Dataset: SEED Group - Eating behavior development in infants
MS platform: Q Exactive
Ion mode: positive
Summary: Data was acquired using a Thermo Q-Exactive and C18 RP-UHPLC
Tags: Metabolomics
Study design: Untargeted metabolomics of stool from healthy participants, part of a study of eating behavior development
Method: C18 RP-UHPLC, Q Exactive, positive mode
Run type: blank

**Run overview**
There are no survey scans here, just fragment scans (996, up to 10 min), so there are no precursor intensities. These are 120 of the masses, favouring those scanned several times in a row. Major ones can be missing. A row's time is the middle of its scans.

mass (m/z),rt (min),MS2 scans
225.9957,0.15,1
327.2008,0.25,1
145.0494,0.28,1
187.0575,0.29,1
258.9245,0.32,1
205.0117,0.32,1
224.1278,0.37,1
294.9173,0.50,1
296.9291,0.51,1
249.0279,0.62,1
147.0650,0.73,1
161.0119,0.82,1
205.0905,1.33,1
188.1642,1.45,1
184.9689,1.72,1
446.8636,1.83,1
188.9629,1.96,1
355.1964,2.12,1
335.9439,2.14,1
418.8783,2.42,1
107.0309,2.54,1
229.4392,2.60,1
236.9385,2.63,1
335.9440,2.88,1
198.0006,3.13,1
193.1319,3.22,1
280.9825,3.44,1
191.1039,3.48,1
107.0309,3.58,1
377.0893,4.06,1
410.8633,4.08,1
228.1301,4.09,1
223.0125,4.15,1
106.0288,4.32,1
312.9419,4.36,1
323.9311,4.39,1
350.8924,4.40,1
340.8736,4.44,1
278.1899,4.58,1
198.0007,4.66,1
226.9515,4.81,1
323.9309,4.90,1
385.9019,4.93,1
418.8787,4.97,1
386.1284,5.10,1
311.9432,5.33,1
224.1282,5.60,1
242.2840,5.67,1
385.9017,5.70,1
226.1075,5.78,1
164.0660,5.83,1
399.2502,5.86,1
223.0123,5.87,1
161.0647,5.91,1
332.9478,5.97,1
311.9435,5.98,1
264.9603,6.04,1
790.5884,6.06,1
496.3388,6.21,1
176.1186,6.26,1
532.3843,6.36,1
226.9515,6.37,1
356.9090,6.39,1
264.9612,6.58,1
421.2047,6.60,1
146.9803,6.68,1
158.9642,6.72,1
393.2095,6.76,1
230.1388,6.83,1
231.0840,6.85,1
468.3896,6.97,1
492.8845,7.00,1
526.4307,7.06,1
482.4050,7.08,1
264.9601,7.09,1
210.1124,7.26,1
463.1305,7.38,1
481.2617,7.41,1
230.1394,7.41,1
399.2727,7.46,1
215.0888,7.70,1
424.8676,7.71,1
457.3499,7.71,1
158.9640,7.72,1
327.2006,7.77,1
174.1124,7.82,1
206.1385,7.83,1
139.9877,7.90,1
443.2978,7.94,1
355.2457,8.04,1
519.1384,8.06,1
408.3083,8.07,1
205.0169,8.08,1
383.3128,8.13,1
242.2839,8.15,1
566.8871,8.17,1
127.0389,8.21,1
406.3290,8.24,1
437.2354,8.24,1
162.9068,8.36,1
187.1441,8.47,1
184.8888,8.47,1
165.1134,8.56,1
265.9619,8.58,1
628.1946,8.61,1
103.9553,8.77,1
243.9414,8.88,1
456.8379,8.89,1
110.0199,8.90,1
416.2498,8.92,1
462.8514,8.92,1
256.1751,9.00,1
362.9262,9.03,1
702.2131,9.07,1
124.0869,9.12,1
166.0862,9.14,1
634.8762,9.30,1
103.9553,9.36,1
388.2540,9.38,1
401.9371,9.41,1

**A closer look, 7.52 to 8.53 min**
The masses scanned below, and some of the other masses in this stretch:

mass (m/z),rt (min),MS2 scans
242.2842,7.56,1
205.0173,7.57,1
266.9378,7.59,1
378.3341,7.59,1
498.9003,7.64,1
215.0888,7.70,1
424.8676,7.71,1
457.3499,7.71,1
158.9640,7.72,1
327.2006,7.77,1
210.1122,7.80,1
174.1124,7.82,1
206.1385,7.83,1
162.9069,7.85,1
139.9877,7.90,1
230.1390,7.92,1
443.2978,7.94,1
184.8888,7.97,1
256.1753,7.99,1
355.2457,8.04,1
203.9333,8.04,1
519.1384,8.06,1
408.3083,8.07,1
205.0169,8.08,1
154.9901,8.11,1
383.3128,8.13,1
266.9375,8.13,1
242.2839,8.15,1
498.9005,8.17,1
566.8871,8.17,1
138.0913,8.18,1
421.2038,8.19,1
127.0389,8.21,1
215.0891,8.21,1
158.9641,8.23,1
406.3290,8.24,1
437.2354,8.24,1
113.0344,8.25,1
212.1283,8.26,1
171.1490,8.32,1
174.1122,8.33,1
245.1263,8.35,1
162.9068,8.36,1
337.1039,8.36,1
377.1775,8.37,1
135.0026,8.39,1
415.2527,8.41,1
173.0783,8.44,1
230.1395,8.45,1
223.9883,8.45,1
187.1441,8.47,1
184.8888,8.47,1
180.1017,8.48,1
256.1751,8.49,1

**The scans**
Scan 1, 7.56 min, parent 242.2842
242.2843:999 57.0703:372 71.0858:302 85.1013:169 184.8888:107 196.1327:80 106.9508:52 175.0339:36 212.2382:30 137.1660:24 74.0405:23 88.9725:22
Composition C16H36N+; not identified further. Class: Organonitrogen compounds.
Assigned peaks:
- 242.2843: C16H36N+ precursor
- 212.2382: C14H30N+
- 85.1013: C6H13+
- 71.0858: C5H11+
- 57.0703: C4H9+

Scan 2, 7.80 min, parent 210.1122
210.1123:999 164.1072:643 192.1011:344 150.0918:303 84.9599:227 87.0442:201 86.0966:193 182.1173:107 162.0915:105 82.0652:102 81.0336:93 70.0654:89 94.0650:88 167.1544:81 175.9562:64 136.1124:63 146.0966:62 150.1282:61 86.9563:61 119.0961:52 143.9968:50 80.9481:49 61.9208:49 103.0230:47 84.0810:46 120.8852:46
Composition C11H16NO3+; not identified further.
Assigned peaks:
- 210.1123: C11H16NO3+ precursor
- 192.1011: C11H14NO2+
- 182.1173: C10H16NO2+
- 164.1072: C10H14NO+
- 162.0915: C10H12NO+
- 150.0918: C9H12NO+
- 146.0966: C10H12N+
- 136.1124: C9H14N+
- 94.0650: C6H8N+
- 87.0442: C4H7O2+
- 86.0966: C5H12N+
- 84.0810: C5H10N+
- 82.0652: C5H8N+
- 81.0336: C5H5O+
- 70.0654: C4H8N+

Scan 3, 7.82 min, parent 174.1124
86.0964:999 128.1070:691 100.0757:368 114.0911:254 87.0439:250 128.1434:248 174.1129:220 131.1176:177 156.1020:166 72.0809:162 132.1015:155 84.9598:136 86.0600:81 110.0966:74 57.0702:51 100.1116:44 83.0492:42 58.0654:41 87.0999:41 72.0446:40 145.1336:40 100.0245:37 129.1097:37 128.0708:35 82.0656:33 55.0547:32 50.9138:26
Level 3: related to the [M+H]+ ion of 3-hydroxypentanoyl valine, CCC(O)CC(=O)NC(C(=O)O)C(C)C, with -C2H4O (-44.0262 Da). Ion C8H16NO3+, neutral C8H15NO3. The formula is firmer than the structure.
Assigned peaks:
- 174.1129: C8H16NO3+ precursor
- 156.1020: C8H14NO2+
- 132.1015: C6H14NO2+
- 128.1070: C7H14NO+
- 128.0708: C6H10NO2+
- 114.0911: C6H12NO+
- 110.0966: C7H12N+
- 100.0757: C5H10NO+
- 87.0439: C4H7O2+
- 86.0964: C5H12N+
- 86.0600: C4H8NO+
- 83.0492: C5H7O+
- 82.0656: C5H8N+
- 72.0809: C4H10N+
- 72.0446: C3H6NO+
- 55.0547: C4H7+

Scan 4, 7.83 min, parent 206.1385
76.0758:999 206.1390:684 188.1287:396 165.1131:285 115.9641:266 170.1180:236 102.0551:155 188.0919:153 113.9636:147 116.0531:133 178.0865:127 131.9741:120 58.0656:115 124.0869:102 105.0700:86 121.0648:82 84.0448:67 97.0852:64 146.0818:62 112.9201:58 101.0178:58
[M+H]+ of C9H19NO4; probably Dexpanthenol, CC(C)(CO)C(O)C(=O)NCCCO or a near isomer. Class: Fatty Acyls.
Possible structures for C9H19NO4 [M+H]+ (probability):
- Dexpanthenol, CC(C)(CO)C(O)C(=O)NCCCO 0.49
- 2,4-dihydroxy-N-(3-hydroxypropyl)-2,3-dimethylbutanamide, CC(CO)C(C)(O)C(=O)NCCCO 0.03
- not listed 0.48
Assigned peaks:
- 206.1390: C9H20NO4+ precursor
- 188.1287: C9H18NO3+
- 170.1180: C9H16NO2+
- 146.0818: C6H12NO3+
- 121.0648: C8H9O+
- 105.0700: C8H9+
- 102.0551: C4H8NO2+
- 84.0448: C4H6NO+
- 76.0758: C3H10NO+
- 58.0656: C3H8N+

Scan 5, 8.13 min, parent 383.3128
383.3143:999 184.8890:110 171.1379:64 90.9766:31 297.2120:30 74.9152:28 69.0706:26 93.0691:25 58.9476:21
Ion formula probably C23H43O4+. This scan alone may not settle the call.

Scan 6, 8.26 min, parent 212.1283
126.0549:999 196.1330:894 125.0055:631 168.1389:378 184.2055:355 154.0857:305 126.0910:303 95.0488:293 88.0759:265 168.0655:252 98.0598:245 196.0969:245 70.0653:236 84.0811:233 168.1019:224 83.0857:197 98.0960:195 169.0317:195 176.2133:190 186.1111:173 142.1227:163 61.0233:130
Composition C11H18NO3+; not identified further.
Assigned peaks:
- 196.0969: C10H14NO3+
- 168.1389: C10H18NO+
- 168.1019: C9H14NO2+
- 168.0655: C8H10NO3+
- 154.0857: C8H12NO2+
- 142.1227: C8H16NO+
- 126.0910: C7H12NO+
- 126.0549: C6H8NO2+
- 98.0960: C6H12N+
- 98.0598: C5H8NO+
- 95.0488: C6H7O+
- 88.0759: C4H10NO+
- 84.0811: C5H10N+
- 83.0857: C6H11+
- 70.0653: C4H8N+

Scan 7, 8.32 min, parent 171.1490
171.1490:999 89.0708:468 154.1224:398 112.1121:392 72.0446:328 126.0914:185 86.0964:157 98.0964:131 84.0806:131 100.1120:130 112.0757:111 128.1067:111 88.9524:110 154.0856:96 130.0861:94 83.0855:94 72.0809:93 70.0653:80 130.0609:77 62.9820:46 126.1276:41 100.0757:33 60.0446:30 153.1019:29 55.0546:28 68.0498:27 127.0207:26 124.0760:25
Likely formula C9H18N2O ([M+H]+, ion C9H19N2O+).
Assigned peaks:
- 171.1490: C9H19N2O+ precursor
- 154.1224: C9H16NO+
- 128.1067: C7H14NO+
- 126.1276: C8H16N+
- 126.0914: C7H12NO+
- 112.1121: C7H14N+
- 112.0757: C6H10NO+
- 100.1120: C6H14N+
- 100.0757: C5H10NO+
- 98.0964: C6H12N+
- 89.0708: C3H9N2O+
- 86.0964: C5H12N+
- 84.0806: C5H10N+
- 83.0855: C6H11+
- 72.0809: C4H10N+
- 72.0446: C3H6NO+
- 70.0653: C4H8N+
- 68.0498: C4H6N+
- 60.0446: C2H6NO+
- 55.0546: C4H7+

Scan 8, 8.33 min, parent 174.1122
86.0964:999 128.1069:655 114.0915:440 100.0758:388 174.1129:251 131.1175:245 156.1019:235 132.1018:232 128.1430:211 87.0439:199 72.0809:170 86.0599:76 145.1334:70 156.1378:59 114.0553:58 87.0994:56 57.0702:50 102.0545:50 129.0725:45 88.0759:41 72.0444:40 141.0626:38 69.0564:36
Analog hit: 3-hydroxypentanoyl valine | CCC(O)CC(=O)NC(C(=O)O)C(C)C | [M+H]+ | delta -44.0262 | -C2H4O. So [M+H]+ of C8H15NO3. The link is tentative.
Assigned peaks:
- 174.1129: C8H16NO3+ precursor
- 156.1019: C8H14NO2+
- 132.1018: C6H14NO2+
- 128.1069: C7H14NO+
- 114.0915: C6H12NO+
- 100.0758: C5H10NO+
- 88.0759: C4H10NO+
- 87.0439: C4H7O2+
- 86.0964: C5H12N+
- 86.0599: C4H8NO+
- 72.0809: C4H10N+
- 72.0444: C3H6NO+

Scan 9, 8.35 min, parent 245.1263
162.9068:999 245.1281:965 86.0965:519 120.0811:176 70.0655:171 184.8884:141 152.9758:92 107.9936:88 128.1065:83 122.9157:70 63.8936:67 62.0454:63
Small ions: 120.0811 C8H10N+, 86.0965 C5H12N+, 70.0655 C4H8N+. Often a marker: 120.0811 (phenylalanine immonium), 86.0965 (leucine or isoleucine immonium), 70.0655 (proline immonium); isomers are possible.

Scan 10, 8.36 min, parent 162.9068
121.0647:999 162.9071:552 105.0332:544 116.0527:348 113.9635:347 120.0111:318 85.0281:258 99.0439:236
Not annotated.

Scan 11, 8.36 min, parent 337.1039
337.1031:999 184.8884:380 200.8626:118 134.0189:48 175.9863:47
Composition C18H18NaO5+; not identified further. Another ion of the same compound would help confirm this.

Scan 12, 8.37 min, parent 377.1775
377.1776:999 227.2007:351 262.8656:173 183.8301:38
Ion formula probably C15H30NaO9+. Another ion of the same compound would help confirm this.

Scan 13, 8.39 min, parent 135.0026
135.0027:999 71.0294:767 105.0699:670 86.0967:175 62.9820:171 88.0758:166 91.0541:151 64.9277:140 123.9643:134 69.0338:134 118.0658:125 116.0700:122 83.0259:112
Likely inorganic or metal-containing ion. This scan alone may not settle the call.

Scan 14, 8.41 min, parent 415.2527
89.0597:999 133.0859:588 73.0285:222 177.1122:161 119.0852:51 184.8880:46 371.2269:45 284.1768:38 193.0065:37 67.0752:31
[M+H]+ of C18H38O10, probably Nonaethylene glycol, OCCOCCOCCOCCOCCOCCOCCOCCOCCO. Class: Organooxygen compounds. This scan alone may not settle the call.
Possible structures for C18H38O10 [M+H]+ (probability):
- Nonaethylene glycol, OCCOCCOCCOCCOCCOCCOCCOCCOCCO 0.85
- not listed 0.15
Assigned peaks:
- 371.2269: C16H35O9+
- 177.1122: C8H17O4+ from *CCOCCOCCOCCO
- 133.0859: C6H13O3+ from *CCOCCOCCO
- 119.0852: C9H11+
- 89.0597: C4H9O2+ from *CCOCCO
- 73.0285: C3H5O2+

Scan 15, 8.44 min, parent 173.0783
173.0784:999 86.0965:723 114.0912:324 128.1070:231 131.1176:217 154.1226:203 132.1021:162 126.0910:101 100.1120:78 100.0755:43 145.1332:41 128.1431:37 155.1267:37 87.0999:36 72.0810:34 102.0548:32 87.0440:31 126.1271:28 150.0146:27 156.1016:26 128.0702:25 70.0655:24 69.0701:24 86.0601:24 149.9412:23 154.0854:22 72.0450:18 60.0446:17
Not annotated.

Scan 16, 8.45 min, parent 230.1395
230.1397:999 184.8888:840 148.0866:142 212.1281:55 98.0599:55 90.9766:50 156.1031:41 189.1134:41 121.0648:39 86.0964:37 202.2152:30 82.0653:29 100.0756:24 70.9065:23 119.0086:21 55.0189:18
Ion formula probably C11H20NO4+. This spectrum alone may not be enough to confirm it.

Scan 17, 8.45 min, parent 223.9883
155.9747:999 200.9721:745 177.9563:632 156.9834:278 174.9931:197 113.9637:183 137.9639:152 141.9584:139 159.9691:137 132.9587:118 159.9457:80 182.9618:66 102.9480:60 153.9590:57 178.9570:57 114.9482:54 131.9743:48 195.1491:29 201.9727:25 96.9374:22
Likely inorganic or metal-containing ion.

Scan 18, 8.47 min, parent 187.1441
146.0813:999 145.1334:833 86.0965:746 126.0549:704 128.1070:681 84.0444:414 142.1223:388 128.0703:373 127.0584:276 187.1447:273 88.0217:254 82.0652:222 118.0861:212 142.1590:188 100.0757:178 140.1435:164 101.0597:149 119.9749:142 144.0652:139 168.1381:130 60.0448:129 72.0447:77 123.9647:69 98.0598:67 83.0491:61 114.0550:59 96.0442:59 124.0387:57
Likely formula C9H18N2O2 ([M+H]+, ion C9H19N2O2+). Class: Carboxylic acids and derivatives.
Possible structures for C9H18N2O2 [M+H]+ (probability):
- N-(5-acetamidopentyl)acetamide, CC(=O)NCCCCCNC(C)=O 0.23
- not listed 0.77
Assigned peaks:
- 187.1447: C9H19N2O2+ precursor
- 145.1334: C7H17N2O+
- 142.1223: C8H16NO+
- 128.1070: C7H14NO+
- 128.0703: C6H10NO2+
- 118.0861: C5H12NO2+
- 114.0550: C5H8NO2+
- 101.0597: C5H9O2+
- 100.0757: C5H10NO+
- 98.0598: C5H8NO+
- 96.0442: C5H6NO+
- 86.0965: C5H12N+
- 84.0444: C4H6NO+
- 83.0491: C5H7O+
- 82.0652: C5H8N+
- 72.0447: C3H6NO+
- 60.0448: C2H6NO+

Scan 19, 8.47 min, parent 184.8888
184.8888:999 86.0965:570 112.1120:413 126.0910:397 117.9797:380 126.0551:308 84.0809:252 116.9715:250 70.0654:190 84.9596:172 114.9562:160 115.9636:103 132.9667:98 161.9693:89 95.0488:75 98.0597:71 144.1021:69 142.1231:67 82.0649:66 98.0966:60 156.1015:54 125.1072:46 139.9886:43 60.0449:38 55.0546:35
Unassigned.

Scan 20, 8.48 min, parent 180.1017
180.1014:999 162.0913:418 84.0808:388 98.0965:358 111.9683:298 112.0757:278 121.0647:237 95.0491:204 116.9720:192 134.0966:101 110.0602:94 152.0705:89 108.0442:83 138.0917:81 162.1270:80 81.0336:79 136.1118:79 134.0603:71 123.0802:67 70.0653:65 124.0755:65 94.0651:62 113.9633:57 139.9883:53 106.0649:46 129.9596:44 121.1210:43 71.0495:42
Likely formula C10H13NO2 ([M+H]+, ion C10H14NO2+).
Assigned peaks:
- 180.1014: C10H14NO2+ precursor
- 162.0913: C10H12NO+
- 152.0705: C8H10NO2+
- 138.0917: C8H12NO+
- 136.1118: C9H14N+
- 134.0966: C9H12N+
- 134.0603: C8H8NO+
- 124.0755: C7H10NO+
- 123.0802: C8H11O+
- 121.0647: C8H9O+
- 112.0757: C6H10NO+
- 110.0602: C6H8NO+
- 108.0442: C6H6NO+
- 106.0649: C7H8N+
- 98.0965: C6H12N+
- 95.0491: C6H7O+
- 94.0651: C6H8N+
- 84.0808: C5H10N+
- 81.0336: C5H5O+
- 71.0495: C4H7O+
- 70.0653: C4H8N+

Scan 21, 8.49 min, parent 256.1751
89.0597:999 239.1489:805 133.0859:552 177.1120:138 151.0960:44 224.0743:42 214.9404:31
[M+NH4]+ of C10H22O6; probably pentaethylene glycol, OCCOCCOCCOCCOCCO or a near isomer. Class: Organooxygen compounds.
Possible structures for C10H22O6 [M+NH4]+ (probability):
- pentaethylene glycol, OCCOCCOCCOCCOCCO 0.46
- not listed 0.54
Assigned peaks:
- 239.1489: C10H23O6+
- 177.1120: C8H17O4+
- 151.0960: C6H15O4+
- 133.0859: C6H13O3+
- 89.0597: C4H9O2+

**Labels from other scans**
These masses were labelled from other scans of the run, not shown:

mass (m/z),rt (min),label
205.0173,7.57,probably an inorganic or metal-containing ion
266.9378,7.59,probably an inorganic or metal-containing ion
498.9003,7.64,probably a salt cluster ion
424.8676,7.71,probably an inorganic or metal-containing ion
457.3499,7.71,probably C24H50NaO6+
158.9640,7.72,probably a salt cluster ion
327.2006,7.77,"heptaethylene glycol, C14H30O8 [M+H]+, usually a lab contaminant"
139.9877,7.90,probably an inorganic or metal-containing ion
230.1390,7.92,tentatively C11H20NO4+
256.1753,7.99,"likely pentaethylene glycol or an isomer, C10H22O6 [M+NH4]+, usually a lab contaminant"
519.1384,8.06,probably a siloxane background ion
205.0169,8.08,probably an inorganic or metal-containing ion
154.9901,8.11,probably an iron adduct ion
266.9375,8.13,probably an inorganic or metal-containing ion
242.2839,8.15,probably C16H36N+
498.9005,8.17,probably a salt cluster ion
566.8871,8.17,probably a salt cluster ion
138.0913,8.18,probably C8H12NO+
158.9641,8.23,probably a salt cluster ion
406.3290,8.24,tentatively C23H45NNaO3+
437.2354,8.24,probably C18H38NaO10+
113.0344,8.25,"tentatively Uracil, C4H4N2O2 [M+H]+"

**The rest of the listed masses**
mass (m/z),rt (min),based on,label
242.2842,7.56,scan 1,C16H36N+
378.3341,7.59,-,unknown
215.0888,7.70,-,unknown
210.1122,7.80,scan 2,C11H16NO3+
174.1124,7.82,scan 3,probably C8H15NO3 [M+H]+
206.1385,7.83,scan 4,"likely Dexpanthenol or an isomer, C9H19NO4 [M+H]+"
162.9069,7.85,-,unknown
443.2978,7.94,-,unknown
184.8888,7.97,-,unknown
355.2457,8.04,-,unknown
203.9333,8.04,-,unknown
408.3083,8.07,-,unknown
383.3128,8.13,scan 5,tentatively C23H43O4+
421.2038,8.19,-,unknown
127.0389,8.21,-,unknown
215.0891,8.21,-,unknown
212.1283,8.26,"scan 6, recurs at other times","C11H18NO3+ (perhaps background, or a peak's tail)"
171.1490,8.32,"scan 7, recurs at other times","probably C9H18N2O [M+H]+ (perhaps background, or a peak's tail)"
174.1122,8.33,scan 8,probably C8H15NO3 [M+H]+
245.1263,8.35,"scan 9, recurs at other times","unknown (perhaps background, or a peak's tail)"
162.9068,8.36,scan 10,unknown
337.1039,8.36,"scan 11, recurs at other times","probably C18H18NaO5+ (perhaps background, or a peak's tail)"
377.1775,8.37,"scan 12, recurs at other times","tentatively C15H30NaO9+ (perhaps background, or a peak's tail)"
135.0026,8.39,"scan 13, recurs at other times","probably an inorganic or metal-containing ion (perhaps background, or a peak's tail)"
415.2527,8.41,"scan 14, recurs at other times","likely Nonaethylene glycol, C18H38O10 [M+H]+, usually a lab contaminant (perhaps background, or a peak's tail)"
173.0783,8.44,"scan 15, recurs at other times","unknown (perhaps background, or a peak's tail)"
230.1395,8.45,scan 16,tentatively C11H20NO4+
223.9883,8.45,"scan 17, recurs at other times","probably an inorganic or metal-containing ion (perhaps background, or a peak's tail)"
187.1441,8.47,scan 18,probably C9H18N2O2 [M+H]+
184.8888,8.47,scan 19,unknown
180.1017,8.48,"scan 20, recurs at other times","probably C10H13NO2 [M+H]+ (perhaps background, or a peak's tail)"
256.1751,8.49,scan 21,"likely pentaethylene glycol or an isomer, C10H22O6 [M+NH4]+, usually a lab contaminant"